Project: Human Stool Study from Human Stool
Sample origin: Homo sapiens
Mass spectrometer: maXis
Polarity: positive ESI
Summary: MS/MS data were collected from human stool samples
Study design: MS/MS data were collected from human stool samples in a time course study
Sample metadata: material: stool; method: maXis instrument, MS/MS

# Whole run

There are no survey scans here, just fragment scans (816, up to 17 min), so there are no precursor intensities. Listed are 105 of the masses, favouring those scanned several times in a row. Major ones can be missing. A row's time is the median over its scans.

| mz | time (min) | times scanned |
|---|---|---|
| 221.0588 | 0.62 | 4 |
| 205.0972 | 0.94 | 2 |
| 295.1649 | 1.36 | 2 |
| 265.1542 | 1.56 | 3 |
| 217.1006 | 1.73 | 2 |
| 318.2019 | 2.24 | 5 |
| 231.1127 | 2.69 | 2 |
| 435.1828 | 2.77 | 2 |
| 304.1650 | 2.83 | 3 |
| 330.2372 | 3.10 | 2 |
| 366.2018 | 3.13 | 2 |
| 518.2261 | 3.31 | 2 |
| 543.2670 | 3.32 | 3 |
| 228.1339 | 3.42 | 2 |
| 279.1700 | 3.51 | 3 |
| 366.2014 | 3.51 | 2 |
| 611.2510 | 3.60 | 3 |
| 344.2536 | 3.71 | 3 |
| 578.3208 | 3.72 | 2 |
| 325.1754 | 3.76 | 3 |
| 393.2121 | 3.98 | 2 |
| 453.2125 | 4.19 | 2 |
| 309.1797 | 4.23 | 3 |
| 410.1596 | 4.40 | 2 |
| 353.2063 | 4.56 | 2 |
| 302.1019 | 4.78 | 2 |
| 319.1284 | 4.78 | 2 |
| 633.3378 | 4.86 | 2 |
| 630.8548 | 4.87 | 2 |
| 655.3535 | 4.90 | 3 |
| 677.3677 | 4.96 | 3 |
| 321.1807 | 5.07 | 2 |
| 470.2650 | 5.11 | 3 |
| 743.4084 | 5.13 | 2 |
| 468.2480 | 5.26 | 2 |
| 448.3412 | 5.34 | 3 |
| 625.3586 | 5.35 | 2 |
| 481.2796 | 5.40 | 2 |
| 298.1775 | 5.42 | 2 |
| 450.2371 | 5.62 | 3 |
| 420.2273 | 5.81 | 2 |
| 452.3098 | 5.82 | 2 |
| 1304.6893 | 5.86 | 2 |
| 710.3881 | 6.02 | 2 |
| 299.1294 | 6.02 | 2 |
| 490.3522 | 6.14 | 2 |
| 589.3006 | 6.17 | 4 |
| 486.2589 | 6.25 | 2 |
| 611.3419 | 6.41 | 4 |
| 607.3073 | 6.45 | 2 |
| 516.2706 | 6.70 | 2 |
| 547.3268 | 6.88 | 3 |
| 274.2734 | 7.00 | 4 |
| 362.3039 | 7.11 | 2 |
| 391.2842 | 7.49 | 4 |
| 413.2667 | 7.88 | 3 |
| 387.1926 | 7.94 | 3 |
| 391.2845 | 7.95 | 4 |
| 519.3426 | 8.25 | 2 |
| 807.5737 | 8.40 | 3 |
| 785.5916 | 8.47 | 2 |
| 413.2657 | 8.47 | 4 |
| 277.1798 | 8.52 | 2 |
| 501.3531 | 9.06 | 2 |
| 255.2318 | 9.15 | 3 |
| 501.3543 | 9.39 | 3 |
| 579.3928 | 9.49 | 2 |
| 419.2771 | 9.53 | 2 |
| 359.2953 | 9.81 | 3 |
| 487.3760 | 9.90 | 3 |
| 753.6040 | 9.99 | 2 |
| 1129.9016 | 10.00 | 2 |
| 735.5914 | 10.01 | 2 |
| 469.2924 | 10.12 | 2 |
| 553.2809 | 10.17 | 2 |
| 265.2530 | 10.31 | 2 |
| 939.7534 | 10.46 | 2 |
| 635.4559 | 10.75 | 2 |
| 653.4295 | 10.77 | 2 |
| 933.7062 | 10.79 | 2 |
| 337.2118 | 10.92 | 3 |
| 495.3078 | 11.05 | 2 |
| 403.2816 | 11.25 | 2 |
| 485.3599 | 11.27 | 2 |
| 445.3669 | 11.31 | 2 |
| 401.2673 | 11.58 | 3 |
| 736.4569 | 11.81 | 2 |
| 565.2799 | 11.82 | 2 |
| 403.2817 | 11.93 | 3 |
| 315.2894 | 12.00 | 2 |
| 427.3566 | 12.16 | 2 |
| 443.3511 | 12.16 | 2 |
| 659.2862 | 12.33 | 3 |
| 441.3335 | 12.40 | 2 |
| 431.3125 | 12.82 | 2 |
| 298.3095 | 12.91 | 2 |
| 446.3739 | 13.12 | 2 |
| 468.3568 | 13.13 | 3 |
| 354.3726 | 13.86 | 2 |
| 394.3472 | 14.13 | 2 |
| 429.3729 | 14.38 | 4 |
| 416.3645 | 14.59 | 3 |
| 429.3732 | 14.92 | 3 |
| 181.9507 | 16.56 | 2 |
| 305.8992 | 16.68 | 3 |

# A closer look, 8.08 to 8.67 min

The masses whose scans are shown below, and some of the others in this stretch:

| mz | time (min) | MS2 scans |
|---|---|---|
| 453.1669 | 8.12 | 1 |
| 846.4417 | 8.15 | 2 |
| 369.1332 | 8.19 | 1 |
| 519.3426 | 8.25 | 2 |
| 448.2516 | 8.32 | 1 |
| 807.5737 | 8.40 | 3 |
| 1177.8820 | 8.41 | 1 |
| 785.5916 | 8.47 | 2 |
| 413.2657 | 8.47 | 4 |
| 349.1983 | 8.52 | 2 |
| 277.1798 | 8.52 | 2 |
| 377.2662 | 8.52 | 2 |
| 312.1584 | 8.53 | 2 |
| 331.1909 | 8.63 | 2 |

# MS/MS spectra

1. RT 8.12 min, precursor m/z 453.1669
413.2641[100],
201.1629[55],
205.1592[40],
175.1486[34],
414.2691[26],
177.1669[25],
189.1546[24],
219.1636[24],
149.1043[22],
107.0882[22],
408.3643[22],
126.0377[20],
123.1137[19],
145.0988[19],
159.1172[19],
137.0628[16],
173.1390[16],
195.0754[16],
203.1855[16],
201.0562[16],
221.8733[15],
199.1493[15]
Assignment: By mass alone: 173.1390 C7H17N4O+, 159.1172 C12H15+.

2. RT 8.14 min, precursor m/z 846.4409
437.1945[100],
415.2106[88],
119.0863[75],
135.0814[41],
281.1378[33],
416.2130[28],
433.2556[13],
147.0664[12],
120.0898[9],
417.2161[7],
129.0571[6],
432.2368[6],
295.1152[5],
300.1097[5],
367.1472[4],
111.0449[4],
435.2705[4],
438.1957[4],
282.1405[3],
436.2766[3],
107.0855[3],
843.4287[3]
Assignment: Tentative composition C48H64NO12+. This ion alone may not settle the call. (p = 0.71).
Assigned peaks: m/z 119.0863 C9H11+; m/z 135.0814 C9H11O+; m/z 147.0664 C6H11O4+; m/z 281.1378 C15H21O5+; m/z 300.1097 C13H18NO7+; m/z 367.1472 C29H19+; m/z 415.2106 C24H31O6+; m/z 432.2368 C24H34NO6+; m/z 433.2556 C32H33O+; m/z 437.1945 C26H29O6+

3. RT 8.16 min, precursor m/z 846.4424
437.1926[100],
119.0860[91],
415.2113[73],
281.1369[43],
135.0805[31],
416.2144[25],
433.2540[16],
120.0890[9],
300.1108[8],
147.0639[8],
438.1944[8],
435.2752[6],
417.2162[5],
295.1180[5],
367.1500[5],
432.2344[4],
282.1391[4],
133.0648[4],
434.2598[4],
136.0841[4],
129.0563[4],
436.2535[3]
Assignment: Tentative composition C48H64NO12+. This ion alone may not settle the call. (p = 0.70).
Assigned peaks: m/z 119.0860 C9H11+; m/z 133.0648 C9H9O+; m/z 135.0805 C9H11O+; m/z 281.1369 C15H21O5+; m/z 295.1180 C15H19O6+; m/z 367.1500 C29H19+; m/z 415.2113 C24H31O6+; m/z 432.2344 C31H30NO+; m/z 433.2540 C32H33O+; m/z 435.2752 C25H39O6+; m/z 437.1926 C33H25O+

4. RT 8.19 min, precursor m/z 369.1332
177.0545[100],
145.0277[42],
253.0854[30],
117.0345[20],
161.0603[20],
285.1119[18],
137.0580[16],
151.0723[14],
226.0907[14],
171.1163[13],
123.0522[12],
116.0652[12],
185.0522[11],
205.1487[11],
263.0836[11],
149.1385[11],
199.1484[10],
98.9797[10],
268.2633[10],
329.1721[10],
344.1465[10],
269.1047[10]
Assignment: C21H21O6+; most likely C21H20O6 as [M+H]+. No structure assigned. (p = 0.88).
Assigned peaks: m/z 117.0345 C8H5O+; m/z 145.0277 C9H5O2+; m/z 161.0603 C10H9O2+; m/z 171.1163 C13H15+; m/z 177.0545 C10H9O3+; m/z 253.0854 C16H13O3+; m/z 285.1119 C17H17O4+ (C4H4O2 lost)
Chance of each structure for C21H20O6 [M+H]+: 0.14 COc1ccc(C=CC(=O)CC(=O)C=Cc2ccc(O)c(OC)c2)cc1O; 0.08 curcumin, COc1cc(C=CC(=O)CC(=O)C=Cc2ccc(O)c(OC)c2)ccc1O; 0.04 COc1ccc(C=CC(=O)CC(=O)C=Cc2cccc(O)c2OC)cc1O; 0.04 1,7-bis(3-hydroxy-4-methoxyphenyl)hepta-1,6-diene-3,5-dione, COc1ccc(C=CC(=O)CC(=O)C=Cc2ccc(OC)c(O)c2)cc1O; 0.04 COc1cc(C=CC(=O)C=C(O)C=Cc2ccc(O)c(CO)c2)ccc1O; 0.66 not listed

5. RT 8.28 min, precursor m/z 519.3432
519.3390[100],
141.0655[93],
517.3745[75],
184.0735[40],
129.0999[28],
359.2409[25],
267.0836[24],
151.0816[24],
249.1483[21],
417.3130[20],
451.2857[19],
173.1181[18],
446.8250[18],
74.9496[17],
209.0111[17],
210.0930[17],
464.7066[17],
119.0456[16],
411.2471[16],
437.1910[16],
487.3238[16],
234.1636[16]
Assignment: By mass alone: 173.1181 C9H17O3+, 141.0655 C6H9N2O2+.

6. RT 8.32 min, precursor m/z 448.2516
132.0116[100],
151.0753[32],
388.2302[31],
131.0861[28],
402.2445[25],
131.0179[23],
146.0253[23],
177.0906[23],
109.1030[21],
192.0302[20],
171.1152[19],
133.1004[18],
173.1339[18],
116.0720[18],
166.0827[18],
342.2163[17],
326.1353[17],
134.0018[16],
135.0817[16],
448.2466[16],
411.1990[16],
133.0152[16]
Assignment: Losses from the precursor: C2H4O2 to 388.2302. By mass alone: 173.1339 C13H17+, 135.0817 C9H11O+, 131.0861 C10H11+.

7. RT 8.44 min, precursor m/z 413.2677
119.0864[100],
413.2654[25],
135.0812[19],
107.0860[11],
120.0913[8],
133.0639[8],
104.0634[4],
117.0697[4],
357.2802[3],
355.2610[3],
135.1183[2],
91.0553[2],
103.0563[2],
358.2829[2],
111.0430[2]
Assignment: Tentatively 7alpha-hydroxy-3-oxo-5beta-cholan-24-oate, CC(CCC(=O)O)C1CCC2C3C(O)CC4CC(=O)CCC4(C)C3CCC12C or a related isomer (C24H38O4, [M+Na]+). (p = 0.54).
Assigned peaks: m/z 107.0860 C8H11+; m/z 119.0864 C9H11+; m/z 135.0812 C9H11O+; m/z 413.2654 C24H38NaO4+ precursor
Chance of each structure for C24H38O4 [M+Na]+: 0.25 7alpha-hydroxy-3-oxo-5beta-cholan-24-oate, CC(CCC(=O)O)C1CCC2C3C(O)CC4CC(=O)CCC4(C)C3CCC12C; 0.17 CC(CCC(=O)O)C1CCC2C3CC(=O)C4CC(O)CCC4(C)C3CCC12C; 0.13 Apocholic acid, CC(CCC(=O)O)C1CCC2=C3CCC4CC(O)CCC4(C)C3CC(O)C21C; 0.07 3beta-Hydroxy-11-oxo-5beta-cholan-24-oic Acid, CC(CCC(=O)O)C1CCC2C3CCC4CC(O)CCC4(C)C3C(=O)CC12C; 0.38 not listed

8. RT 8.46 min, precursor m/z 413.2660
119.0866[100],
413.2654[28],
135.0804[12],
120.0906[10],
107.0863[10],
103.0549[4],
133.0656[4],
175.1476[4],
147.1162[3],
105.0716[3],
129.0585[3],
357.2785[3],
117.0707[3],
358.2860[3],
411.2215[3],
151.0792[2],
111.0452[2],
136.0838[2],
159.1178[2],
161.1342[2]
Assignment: C24H38NaO4+; most likely C24H38O4 as [M+Na]+. No structure assigned. (p = 0.74).
Assigned peaks: m/z 107.0863 C8H11+; m/z 119.0866 C9H11+; m/z 135.0804 C9H11O+; m/z 413.2654 C24H38NaO4+ precursor
Chance of each structure for C24H38O4 [M+Na]+: 0.25 CC(CCC(=O)O)C1CCC2C3CC(=O)C4CC(O)CCC4(C)C3CCC12C; 0.14 7alpha-hydroxy-3-oxo-5beta-cholan-24-oate, CC(CCC(=O)O)C1CCC2C3C(O)CC4CC(=O)CCC4(C)C3CCC12C; 0.14 12alpha-hydroxy-3-oxo-5beta-cholan-24-oate, CC(CCC(=O)O)C1CCC2C3CCC4CC(=O)CCC4(C)C3CC(O)C12C; 0.47 not listed

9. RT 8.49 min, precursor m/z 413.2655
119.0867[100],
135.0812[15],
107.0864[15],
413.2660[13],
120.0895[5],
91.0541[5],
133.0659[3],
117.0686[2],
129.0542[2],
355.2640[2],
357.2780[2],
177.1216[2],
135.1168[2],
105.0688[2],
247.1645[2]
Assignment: Tentatively 7alpha-hydroxy-3-oxo-5beta-cholan-24-oate, CC(CCC(=O)O)C1CCC2C3C(O)CC4CC(=O)CCC4(C)C3CCC12C or a related isomer (C24H38O4, [M+Na]+). (p = 0.54).
Assigned peaks: m/z 91.0541 C7H7+; m/z 107.0864 C8H11+; m/z 119.0867 C9H11+; m/z 135.0812 C9H11O+; m/z 413.2660 C24H38NaO4+ precursor
Chance of each structure for C24H38O4 [M+Na]+: 0.25 7alpha-hydroxy-3-oxo-5beta-cholan-24-oate, CC(CCC(=O)O)C1CCC2C3C(O)CC4CC(=O)CCC4(C)C3CCC12C; 0.17 CC(CCC(=O)O)C1CCC2C3CC(=O)C4CC(O)CCC4(C)C3CCC12C; 0.13 Apocholic acid, CC(CCC(=O)O)C1CCC2=C3CCC4CC(O)CCC4(C)C3CC(O)C21C; 0.07 3beta-Hydroxy-11-oxo-5beta-cholan-24-oic Acid, CC(CCC(=O)O)C1CCC2C3CCC4CC(O)CCC4(C)C3C(=O)CC12C; 0.38 not listed

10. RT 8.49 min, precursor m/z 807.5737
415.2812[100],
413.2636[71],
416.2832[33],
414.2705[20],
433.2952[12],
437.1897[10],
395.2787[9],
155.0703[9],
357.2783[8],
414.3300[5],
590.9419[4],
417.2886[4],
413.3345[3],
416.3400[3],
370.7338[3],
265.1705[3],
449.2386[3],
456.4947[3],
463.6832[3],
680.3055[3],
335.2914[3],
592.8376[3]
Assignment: Composition C48H80NaO8+; not identified further.

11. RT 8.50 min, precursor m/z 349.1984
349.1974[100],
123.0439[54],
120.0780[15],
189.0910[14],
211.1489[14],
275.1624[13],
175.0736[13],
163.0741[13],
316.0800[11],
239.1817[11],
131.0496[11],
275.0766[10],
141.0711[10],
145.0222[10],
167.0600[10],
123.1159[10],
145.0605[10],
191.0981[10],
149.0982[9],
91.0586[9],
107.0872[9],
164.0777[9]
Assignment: Tentative composition C18H30NaO5+. This ion alone may not settle the call.

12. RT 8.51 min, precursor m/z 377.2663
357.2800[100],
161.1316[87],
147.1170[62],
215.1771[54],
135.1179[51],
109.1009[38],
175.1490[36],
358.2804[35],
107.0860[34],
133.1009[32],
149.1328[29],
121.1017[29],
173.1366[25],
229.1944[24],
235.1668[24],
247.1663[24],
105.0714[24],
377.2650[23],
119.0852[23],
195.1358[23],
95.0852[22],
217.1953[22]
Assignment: Tentative composition C23H37O4+.

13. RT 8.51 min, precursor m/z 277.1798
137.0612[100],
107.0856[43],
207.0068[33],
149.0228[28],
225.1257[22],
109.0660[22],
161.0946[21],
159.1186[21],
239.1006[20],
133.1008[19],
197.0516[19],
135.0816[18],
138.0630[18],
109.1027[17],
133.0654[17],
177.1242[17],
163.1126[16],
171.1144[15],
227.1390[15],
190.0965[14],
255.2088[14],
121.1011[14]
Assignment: Composition C17H25O3+; not identified further. Some main peaks are unassigned, so the spectrum may be mixed.

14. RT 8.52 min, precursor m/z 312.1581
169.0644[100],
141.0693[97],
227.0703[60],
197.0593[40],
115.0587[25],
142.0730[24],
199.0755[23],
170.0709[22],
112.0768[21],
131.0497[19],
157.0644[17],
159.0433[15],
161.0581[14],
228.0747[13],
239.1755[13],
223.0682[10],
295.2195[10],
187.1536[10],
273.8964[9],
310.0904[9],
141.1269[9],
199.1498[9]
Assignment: Tentatively Piperettine, O=C(C=CC=CC=Cc1ccc2c(c1)OCO2)N1CCCCC1 (C19H21NO3, [M+H]+). (p = 0.66).
Assigned peaks: m/z 112.0768 C6H10NO+; m/z 131.0497 C9H7O+; m/z 141.0693 C11H9+; m/z 141.1269 C9H17O+; m/z 157.0644 C11H9O+; m/z 159.0433 C10H7O2+; m/z 169.0644 C12H9O+; m/z 197.0593 C13H9O2+; m/z 199.0755 C13H11O2+; m/z 227.0703 C14H11O3+ (C5H11N lost)
Chance of each structure for C19H21NO3 [M+H]+: 0.66 Piperettine, O=C(C=CC=CC=Cc1ccc2c(c1)OCO2)N1CCCCC1; 0.34 not listed

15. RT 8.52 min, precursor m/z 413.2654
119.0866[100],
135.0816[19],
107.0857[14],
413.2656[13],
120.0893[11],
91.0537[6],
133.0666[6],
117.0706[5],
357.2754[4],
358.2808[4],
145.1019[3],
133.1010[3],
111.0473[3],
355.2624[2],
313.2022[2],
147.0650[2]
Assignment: Tentatively 7alpha-hydroxy-3-oxo-5beta-cholan-24-oate, CC(CCC(=O)O)C1CCC2C3C(O)CC4CC(=O)CCC4(C)C3CCC12C or a related isomer (C24H38O4, [M+Na]+). (p = 0.54).
Assigned peaks: m/z 91.0537 C7H7+; m/z 107.0857 C8H11+; m/z 117.0706 C9H9+; m/z 119.0866 C9H11+; m/z 135.0816 C9H11O+; m/z 413.2656 C24H38NaO4+ precursor
Chance of each structure for C24H38O4 [M+Na]+: 0.25 7alpha-hydroxy-3-oxo-5beta-cholan-24-oate, CC(CCC(=O)O)C1CCC2C3C(O)CC4CC(=O)CCC4(C)C3CCC12C; 0.17 CC(CCC(=O)O)C1CCC2C3CC(=O)C4CC(O)CCC4(C)C3CCC12C; 0.13 Apocholic acid, CC(CCC(=O)O)C1CCC2=C3CCC4CC(O)CCC4(C)C3CC(O)C21C; 0.07 3beta-Hydroxy-11-oxo-5beta-cholan-24-oic Acid, CC(CCC(=O)O)C1CCC2C3CCC4CC(O)CCC4(C)C3C(=O)CC12C; 0.38 not listed

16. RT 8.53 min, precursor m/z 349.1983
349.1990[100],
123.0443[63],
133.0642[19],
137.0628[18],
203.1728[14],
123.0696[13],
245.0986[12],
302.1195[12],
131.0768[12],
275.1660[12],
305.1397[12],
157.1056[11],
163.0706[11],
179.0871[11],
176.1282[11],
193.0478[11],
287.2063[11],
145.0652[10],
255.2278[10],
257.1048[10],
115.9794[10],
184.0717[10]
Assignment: Composition C18H30NaO5+; not identified further. This ion alone may not settle the call.

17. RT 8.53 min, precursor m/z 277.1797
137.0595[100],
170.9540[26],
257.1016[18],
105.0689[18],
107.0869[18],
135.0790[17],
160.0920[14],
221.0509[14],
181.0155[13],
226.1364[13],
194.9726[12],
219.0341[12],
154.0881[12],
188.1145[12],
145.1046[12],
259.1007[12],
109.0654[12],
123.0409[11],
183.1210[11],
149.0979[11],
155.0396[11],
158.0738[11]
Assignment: Composition C17H25O3+; not identified further. Some main peaks are unassigned, so the spectrum may be mixed.

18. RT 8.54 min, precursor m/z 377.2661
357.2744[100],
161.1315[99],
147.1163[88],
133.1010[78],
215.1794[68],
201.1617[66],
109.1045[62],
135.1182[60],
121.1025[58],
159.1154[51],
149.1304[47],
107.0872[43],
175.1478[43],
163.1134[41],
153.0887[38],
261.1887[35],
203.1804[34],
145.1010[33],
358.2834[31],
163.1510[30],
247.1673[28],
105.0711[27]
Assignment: By mass alone: 147.1163 C11H15+, 145.1010 C11H13+, 133.1010 C10H13+, 121.1025 C9H13+, 105.0711 C8H9+.

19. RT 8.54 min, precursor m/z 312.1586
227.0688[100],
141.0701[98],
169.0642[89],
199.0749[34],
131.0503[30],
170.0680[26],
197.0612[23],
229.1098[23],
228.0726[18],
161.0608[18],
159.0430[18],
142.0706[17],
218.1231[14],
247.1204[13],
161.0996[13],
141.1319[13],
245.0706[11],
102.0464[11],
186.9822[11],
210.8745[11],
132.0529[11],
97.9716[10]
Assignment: Composition C19H22NO3+; not identified further.

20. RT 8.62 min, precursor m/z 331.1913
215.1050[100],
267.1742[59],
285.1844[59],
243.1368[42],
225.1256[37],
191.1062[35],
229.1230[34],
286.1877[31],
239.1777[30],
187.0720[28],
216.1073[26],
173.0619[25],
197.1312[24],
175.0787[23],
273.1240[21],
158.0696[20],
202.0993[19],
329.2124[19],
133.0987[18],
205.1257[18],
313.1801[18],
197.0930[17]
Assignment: Composition C20H27O4+; not identified further. A better scan would help confirm this. Some main peaks are unassigned, so the spectrum may be mixed.

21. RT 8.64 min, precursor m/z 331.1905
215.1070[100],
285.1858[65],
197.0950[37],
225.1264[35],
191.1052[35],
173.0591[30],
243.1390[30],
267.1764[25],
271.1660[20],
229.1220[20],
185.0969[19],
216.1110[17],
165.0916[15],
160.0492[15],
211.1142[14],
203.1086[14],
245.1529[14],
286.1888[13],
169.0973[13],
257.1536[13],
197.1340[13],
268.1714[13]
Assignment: Tentatively Carnosol, CC(C)c1cc2c(c(O)c1O)C13CCCC(C)(C)C1CC2OC3=O (C20H26O4, [M+H]+). (p = 0.60). Class: Prenol lipids.
Assigned peaks: m/z 165.0916 C10H13O2+; m/z 173.0591 C11H9O2+; m/z 185.0969 C13H13O+; m/z 197.1340 C15H17+; m/z 215.1070 C14H15O2+; m/z 225.1264 C16H17O+; m/z 229.1220 C15H17O2+; m/z 243.1390 C16H19O2+ (C4H8O2 lost); m/z 245.1529 C16H21O2+ (C4H6O2 lost); m/z 257.1536 C17H21O2+ (C3H6O2 lost); m/z 267.1764 C19H23O+ (CH2O2 + H2O lost); m/z 285.1858 C19H25O2+ (CH2O2 lost)
Chance of each structure for C20H26O4 [M+H]+: 0.60 Carnosol, CC(C)c1cc2c(c(O)c1O)C13CCCC(C)(C)C1CC2OC3=O; 0.05 CC(C)c1cc2c(c(O)c1O)C1C3CCC(C)(C)C1CC2OC3=O; 0.04 CC(C)c1cc(O)c2c(c1O)C1CC3C(C)(C)CCCC23C(=O)O1; 0.03 CC(C)C1=CC(=O)C2=C(CCC3C(C)(C)CCCC23C(=O)O)C1=O; 0.28 not listed

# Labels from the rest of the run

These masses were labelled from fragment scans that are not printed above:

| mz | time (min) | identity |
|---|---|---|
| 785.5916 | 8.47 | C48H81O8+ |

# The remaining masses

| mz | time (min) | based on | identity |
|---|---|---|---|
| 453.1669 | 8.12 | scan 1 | unknown |
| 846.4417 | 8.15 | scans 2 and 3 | tentatively C48H64NO12+ |
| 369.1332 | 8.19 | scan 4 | probably C21H20O6 [M+H]+ |
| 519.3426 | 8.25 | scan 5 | unknown |
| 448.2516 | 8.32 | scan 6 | unknown |
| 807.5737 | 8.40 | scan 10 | probably C48H80NaO8+ |
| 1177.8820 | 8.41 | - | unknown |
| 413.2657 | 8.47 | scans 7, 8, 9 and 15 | tentatively 7alpha-hydroxy-3-oxo-5beta-cholan-24-oate or an isomer, C24H38O4 [M+Na]+ |
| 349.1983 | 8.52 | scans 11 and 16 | tentatively C18H30NaO5+ |
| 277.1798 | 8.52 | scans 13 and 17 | probably C17H25O3+ (the spectrum may be mixed) |
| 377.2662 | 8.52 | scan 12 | tentatively C23H37O4+ |
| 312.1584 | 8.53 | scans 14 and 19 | tentatively Piperettine, C19H21NO3 [M+H]+ |
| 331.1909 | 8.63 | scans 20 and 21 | tentatively Carnosol, C20H26O4 [M+H]+ |